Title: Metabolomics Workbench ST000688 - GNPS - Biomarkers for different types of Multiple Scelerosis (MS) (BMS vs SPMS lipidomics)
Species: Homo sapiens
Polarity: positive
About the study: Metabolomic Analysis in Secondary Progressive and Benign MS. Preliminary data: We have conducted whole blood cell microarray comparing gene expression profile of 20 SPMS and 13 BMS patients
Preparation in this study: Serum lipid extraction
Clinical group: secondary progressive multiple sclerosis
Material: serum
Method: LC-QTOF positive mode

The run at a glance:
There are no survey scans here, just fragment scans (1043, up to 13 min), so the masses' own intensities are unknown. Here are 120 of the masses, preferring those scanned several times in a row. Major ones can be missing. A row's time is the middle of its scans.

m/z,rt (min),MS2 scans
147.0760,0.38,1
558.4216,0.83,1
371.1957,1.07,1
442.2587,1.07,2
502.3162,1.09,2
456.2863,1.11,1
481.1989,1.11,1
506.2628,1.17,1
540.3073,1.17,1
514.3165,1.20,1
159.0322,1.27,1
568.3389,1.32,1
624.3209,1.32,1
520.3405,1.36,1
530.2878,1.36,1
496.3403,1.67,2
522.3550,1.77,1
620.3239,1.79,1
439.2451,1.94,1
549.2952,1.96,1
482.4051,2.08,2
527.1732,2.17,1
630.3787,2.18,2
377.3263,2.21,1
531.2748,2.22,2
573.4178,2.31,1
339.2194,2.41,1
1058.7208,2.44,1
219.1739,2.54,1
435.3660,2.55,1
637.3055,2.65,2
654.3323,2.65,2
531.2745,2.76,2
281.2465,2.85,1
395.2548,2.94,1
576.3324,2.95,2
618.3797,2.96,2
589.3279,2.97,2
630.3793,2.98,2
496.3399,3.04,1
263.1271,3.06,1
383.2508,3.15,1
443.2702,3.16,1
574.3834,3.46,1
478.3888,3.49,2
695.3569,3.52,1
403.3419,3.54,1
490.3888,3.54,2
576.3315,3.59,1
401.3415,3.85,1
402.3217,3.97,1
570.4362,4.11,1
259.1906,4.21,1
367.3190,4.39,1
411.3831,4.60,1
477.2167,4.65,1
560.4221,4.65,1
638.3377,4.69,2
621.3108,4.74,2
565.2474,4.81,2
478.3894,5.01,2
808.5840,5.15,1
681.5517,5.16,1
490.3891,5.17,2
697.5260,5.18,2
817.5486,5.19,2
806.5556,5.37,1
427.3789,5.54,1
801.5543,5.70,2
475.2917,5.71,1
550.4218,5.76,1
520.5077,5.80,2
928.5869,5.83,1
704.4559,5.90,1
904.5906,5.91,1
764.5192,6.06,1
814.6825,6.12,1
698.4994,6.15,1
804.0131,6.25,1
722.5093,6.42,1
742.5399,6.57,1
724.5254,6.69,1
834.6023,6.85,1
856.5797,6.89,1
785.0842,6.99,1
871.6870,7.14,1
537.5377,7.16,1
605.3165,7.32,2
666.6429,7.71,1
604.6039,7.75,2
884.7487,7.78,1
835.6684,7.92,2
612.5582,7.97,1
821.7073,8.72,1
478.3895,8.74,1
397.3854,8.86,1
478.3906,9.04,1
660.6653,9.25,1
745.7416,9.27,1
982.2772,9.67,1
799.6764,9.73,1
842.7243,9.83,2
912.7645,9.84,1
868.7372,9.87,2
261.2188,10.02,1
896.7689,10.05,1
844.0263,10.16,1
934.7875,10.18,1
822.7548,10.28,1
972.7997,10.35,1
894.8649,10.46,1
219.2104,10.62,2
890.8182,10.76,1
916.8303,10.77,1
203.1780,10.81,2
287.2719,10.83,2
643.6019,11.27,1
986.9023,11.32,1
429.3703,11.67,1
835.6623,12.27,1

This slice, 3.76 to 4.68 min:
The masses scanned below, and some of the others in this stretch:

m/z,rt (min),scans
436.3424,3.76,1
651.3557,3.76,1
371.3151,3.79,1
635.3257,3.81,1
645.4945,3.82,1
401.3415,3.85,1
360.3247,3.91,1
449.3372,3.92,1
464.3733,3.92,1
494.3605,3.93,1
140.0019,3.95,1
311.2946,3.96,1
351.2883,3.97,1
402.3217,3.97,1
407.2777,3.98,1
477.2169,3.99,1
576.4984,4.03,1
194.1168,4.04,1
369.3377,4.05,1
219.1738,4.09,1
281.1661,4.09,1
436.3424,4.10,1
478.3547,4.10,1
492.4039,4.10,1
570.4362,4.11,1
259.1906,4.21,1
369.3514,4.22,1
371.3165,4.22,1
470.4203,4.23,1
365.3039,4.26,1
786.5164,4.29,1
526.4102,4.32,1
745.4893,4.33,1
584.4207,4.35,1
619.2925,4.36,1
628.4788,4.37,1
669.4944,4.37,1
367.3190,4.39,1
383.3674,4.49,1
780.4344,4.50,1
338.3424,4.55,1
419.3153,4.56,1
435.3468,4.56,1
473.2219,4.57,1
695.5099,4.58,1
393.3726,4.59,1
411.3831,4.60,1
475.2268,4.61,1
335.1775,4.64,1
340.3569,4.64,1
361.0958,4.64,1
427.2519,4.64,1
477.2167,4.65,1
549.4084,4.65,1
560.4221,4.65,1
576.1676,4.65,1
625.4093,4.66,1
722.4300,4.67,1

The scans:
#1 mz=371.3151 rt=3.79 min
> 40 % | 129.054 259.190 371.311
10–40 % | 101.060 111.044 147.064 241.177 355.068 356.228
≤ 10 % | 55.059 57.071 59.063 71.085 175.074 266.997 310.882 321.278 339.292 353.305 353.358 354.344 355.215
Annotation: C22H42O4, [M+H]+: Di(2-ethylhexyl) adipate or an isomer (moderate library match). O=C(CCCCC(=O)OCC(CC)CCCC)OCC(CC)CCCC.
Peaks:
371.311 precursor
259.190 C14H27O4+
241.177 C14H25O3+
147.064 C6H11O4+
129.054 C6H9O3+
111.044 C6H7O2+
101.060 C5H9O2+
71.085 C5H11+
57.071 C4H9+

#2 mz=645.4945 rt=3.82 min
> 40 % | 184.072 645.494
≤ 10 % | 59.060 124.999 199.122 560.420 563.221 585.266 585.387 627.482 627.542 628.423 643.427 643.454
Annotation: Lipid: SM 30:2;O2 (C35H69N2O6P, [M+H]+).
Peaks:
645.494 precursor
627.482 C35H68N2O5P+ (H2O lost)
184.072 C5H15NO4P+

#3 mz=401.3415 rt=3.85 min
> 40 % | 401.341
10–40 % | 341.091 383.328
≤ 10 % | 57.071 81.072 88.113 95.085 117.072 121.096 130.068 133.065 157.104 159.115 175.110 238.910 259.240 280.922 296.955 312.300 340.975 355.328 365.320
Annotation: Ion C27H45O2+, likely [M+H]+ of C27H44O2; structure open.

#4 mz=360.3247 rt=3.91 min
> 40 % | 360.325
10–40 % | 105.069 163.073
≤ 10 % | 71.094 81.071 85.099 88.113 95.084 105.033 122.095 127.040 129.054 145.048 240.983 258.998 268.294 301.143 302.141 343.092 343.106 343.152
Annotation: The ion is C24H42NO+.

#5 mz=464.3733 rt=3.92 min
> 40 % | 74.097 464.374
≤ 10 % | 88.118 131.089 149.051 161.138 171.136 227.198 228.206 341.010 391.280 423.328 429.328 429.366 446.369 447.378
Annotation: Best ion formula, uncertain: C28H50NO4+. This scan alone may not settle the call.
Peaks:
464.374 precursor
171.136 C10H19O2+
74.097 C4H12N+

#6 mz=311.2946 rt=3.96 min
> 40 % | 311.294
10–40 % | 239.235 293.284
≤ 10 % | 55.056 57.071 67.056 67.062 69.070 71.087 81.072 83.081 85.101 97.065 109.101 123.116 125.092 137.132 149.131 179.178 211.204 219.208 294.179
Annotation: The ion is C20H39O2+.
Peaks:
311.294 precursor
293.284 C20H37O+ (H2O lost)
239.235 C16H31O+ (C4H8O lost)
211.204 C14H27O+
179.178 C13H23+
149.131 C11H17+
137.132 C10H17+
123.116 C9H15+
109.101 C8H13+
97.065 C6H9O+
85.101 C6H13+
69.070 C5H9+

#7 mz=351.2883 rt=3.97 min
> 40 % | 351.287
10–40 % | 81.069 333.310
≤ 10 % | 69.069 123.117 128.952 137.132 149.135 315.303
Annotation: Fragments with one fitting formula: 137.132 C10H17+, 123.117 C9H15+, 81.069 C6H9+, 69.069 C5H9+.

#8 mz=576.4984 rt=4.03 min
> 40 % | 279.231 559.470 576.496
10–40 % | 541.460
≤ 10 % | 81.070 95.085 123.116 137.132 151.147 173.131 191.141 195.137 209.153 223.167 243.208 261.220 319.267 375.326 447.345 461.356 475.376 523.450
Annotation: Ion C36H66NO4+, likely [M+NH4]+ of C36H62O4; structure open.
Peaks:
576.496 precursor
559.470 C36H63O4+ (NH3 lost)
541.460 C36H61O3+ (H2O + NH3 lost)
523.450 C36H59O2+ (2 H2O + NH3 lost)
447.345 C28H47O4+
279.231 C18H31O2+

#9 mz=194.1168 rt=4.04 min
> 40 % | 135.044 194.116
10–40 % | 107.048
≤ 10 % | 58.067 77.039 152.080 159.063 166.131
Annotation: [M]+ of C11H16NO2; a weak lead is (4-carboxyphenyl)methyl-trimethylazanium, C[N+](C)(C)Cc1ccc(C(=O)O)cc1 or something close to it.
Candidates for C11H16NO2 [M]+, with the chance of each:
(4-carboxyphenyl)methyl-trimethylazanium, C[N+](C)(C)Cc1ccc(C(=O)O)cc1 0.34
(3-carboxyphenyl)methyl-trimethylazanium, C[N+](C)(C)Cc1cccc(C(=O)O)c1 0.06
other 0.60
Peaks:
194.116 precursor
135.044 C8H7O2+ (C3H9N lost)
107.048 C7H7O+ (C4H9NO lost)

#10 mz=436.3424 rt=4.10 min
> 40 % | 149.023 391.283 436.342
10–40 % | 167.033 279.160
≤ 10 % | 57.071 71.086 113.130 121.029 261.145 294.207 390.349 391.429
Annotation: Ion C26H46NO4+, likely [M+NH4]+ of C26H42O4; structure open. This scan alone may not settle the call.
Peaks:
436.342 precursor
391.283 C24H39O4+ (C2H7N lost)
279.160 C16H23O4+
167.033 C8H7O4+
149.023 C8H5O3+

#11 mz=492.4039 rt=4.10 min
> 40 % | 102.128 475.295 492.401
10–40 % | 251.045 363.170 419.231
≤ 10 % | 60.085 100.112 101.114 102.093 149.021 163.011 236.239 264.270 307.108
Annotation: Fragments with one fitting formula: 102.128 C6H16N+, 100.112 C6H14N+.

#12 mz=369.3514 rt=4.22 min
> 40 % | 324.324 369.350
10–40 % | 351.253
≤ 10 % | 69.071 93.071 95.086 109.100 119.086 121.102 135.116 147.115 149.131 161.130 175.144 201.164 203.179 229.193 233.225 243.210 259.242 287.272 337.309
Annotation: Best ion formula, uncertain: C27H45+.

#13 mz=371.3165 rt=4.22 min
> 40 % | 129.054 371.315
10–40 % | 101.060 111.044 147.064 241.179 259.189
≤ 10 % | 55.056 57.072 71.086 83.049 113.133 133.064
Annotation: Ion C22H43O4+, likely [M+H]+ of C22H42O4; structure open. Class: Fatty Acyls.
Peaks:
371.315 precursor
259.189 C14H27O4+
241.179 C14H25O3+
147.064 C6H11O4+
129.054 C6H9O3+
111.044 C6H7O2+
101.060 C5H9O2+
83.049 C5H7O+
71.086 C5H11+

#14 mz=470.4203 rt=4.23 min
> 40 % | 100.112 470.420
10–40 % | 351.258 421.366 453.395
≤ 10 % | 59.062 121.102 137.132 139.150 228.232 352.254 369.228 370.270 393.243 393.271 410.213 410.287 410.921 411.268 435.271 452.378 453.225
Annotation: The ion is C28H56NO4+.
Peaks:
470.420 precursor
453.395 C28H53O4+ (NH3 lost)
421.366 C27H49O3+
228.232 C14H30NO+
137.132 C10H17+
100.112 C6H14N+

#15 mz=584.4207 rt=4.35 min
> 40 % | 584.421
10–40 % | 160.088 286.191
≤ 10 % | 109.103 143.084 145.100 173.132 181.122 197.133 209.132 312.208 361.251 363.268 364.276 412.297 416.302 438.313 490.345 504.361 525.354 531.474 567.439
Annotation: Fragments with one fitting formula: 173.132 C13H17+. Tentative formulas, best first: C38H54N3O2+ 0.26.

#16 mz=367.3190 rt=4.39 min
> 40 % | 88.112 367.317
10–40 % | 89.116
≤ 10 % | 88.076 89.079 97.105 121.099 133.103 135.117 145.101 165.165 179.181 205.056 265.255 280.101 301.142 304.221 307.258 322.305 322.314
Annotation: Fragments with one fitting formula: 88.112 C5H14N+, 88.076 C4H10NO+.

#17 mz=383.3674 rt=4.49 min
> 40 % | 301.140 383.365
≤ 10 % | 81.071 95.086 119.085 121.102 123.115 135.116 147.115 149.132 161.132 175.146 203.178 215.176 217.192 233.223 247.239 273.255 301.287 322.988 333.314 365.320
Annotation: Best ion formula, uncertain: C28H47+. This scan alone may not settle the call.

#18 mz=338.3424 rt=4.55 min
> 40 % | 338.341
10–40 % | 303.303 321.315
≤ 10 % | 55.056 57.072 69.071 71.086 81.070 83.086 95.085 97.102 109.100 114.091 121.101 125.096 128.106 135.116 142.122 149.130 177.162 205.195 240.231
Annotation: Tentatively the lipid FA 22:1 amide (C22H43NO, [M+H]+).
Peaks:
338.341 precursor
321.315 C22H41O+ (NH3 lost)
303.303 C22H39+ (H2O + NH3 lost)
240.231 C15H30NO+ (C7H14 lost)
177.162 C13H21+
142.122 C8H16NO+
135.116 C10H15+
128.106 C7H14NO+
125.096 C8H13O+
121.101 C9H13+
114.091 C6H12NO+
109.100 C8H13+
97.102 C7H13+
95.085 C7H11+
83.086 C6H11+
81.070 C6H9+
71.086 C5H11+

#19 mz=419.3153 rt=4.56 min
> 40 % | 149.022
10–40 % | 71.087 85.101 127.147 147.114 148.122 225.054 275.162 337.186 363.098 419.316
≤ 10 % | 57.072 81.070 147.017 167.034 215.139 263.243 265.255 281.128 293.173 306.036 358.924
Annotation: Ion C26H43O4+, likely [M+H]+ of C26H42O4; structure open.
Candidates for C26H42O4 [M+H]+, with the chance of each:
Diisononyl phthalate, CC(C)CCCCCCOC(=O)c1ccccc1C(=O)OCCCCCCC(C)C 0.12
bis(4,6-dimethylheptyl) benzene-1,2-dicarboxylate, CC(C)CC(C)CCCOC(=O)c1ccccc1C(=O)OCCCC(C)CC(C)C 0.07
bis(4,5-dimethylheptyl) benzene-1,2-dicarboxylate, CCC(C)C(C)CCCOC(=O)c1ccccc1C(=O)OCCCC(C)C(C)CC 0.05
bis(4,5,5-trimethylhexyl) benzene-1,2-dicarboxylate, CC(CCCOC(=O)c1ccccc1C(=O)OCCCC(C)C(C)(C)C)C(C)(C)C 0.03
other 0.73
Peaks:
419.316 precursor
293.173 C17H25O4+
275.162 C17H23O3+
167.034 C8H7O4+
149.022 C8H5O3+
127.147 C9H19+
85.101 C6H13+
81.070 C6H9+

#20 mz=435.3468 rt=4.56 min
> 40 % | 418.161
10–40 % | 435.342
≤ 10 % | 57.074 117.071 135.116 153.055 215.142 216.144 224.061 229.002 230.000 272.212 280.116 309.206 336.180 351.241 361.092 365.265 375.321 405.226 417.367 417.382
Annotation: Best ion formula, uncertain: C27H47O4+. This scan alone may not settle the call. Some main peaks are unassigned, so the spectrum may be mixed.

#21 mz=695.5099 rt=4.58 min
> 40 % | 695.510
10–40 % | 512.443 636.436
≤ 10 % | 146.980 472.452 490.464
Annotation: Ion C37H73N2NaO6P+, likely [M+Na]+ of C37H73N2O6P; structure open. Class: Sphingolipids.
Peaks:
695.510 precursor
636.436 C34H64NNaO6P+ (C3H9N lost)

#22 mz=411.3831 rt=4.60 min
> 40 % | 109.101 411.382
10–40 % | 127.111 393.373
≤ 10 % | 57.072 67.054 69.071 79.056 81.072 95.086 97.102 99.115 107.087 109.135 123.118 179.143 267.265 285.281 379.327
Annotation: The ion is C26H51O3+.
Peaks:
411.382 precursor
393.373 C26H49O2+ (H2O lost)
267.265 C18H35O+
127.111 C8H15O+
109.101 C8H13+
67.054 C5H7+

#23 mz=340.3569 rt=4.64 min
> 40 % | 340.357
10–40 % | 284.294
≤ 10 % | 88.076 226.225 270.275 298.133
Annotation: The ion is C22H46NO+.
Peaks:
340.357 precursor
284.294 C18H38NO+ (C4H8 lost)

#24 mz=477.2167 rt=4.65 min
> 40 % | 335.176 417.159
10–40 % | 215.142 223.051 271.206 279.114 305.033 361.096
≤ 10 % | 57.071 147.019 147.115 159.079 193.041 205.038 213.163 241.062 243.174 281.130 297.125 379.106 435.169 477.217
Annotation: Tentative formulas, best first: C31H29N2O3+ 0.08.

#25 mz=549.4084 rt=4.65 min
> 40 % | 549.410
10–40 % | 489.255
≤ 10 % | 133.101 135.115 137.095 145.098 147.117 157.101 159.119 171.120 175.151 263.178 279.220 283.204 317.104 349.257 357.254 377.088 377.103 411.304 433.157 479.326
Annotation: Fragments with one fitting formula: 157.101 C12H13+, 147.117 C11H15+, 133.101 C10H13+.

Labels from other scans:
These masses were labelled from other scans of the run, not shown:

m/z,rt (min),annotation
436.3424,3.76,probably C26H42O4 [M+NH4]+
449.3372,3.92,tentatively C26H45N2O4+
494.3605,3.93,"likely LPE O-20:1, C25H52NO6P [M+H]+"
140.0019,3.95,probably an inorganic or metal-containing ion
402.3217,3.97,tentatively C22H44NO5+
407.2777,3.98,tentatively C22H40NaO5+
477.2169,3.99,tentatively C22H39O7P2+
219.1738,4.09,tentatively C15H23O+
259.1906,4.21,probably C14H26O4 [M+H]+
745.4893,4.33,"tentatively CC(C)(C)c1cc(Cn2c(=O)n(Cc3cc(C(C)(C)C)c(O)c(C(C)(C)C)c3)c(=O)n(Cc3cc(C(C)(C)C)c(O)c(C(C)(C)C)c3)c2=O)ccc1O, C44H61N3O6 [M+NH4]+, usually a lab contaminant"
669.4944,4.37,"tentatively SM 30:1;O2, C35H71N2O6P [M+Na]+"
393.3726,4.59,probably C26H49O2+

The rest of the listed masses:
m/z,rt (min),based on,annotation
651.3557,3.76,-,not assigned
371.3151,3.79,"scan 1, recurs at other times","tentatively Di(2-ethylhexyl) adipate or an isomer, C22H42O4 [M+H]+, usually a lab contaminant (perhaps background, or a peak's tail)"
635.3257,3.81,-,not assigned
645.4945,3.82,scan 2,"SM 30:2;O2, C35H69N2O6P [M+H]+"
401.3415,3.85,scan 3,probably C27H44O2 [M+H]+
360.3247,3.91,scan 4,probably C24H42NO+
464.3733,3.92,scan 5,tentatively C28H50NO4+
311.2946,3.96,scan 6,C20H39O2+
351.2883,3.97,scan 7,not assigned
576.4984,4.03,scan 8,probably C36H62O4 [M+NH4]+
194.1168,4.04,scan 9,"tentatively (4-carboxyphenyl)methyl-trimethylazanium or an isomer, C11H16NO2 [M]+, usually a lab contaminant"
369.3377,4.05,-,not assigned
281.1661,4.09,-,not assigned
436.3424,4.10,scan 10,probably C26H42O4 [M+NH4]+
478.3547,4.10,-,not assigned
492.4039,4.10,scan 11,not assigned
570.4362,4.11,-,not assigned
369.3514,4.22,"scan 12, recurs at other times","tentatively C27H45+ (perhaps background, or a peak's tail)"
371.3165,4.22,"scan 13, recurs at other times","probably C22H42O4 [M+H]+ (perhaps background, or a peak's tail)"
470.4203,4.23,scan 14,C28H56NO4+
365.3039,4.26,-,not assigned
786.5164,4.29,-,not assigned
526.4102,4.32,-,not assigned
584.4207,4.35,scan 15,not assigned
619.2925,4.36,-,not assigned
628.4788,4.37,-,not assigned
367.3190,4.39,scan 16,not assigned
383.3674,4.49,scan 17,tentatively C28H47+
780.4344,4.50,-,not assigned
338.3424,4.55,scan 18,"tentatively FA 22:1 amide, C22H43NO [M+H]+, usually a lab contaminant"
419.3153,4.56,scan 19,probably C26H42O4 [M+H]+
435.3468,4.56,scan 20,tentatively C27H47O4+ (the spectrum may be mixed)
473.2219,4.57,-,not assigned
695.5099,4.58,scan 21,probably C37H73N2O6P [M+Na]+
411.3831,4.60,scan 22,C26H51O3+
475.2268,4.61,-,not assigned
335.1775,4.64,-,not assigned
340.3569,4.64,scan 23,C22H46NO+
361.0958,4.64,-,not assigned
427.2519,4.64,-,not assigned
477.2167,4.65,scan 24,not assigned
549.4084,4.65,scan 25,not assigned
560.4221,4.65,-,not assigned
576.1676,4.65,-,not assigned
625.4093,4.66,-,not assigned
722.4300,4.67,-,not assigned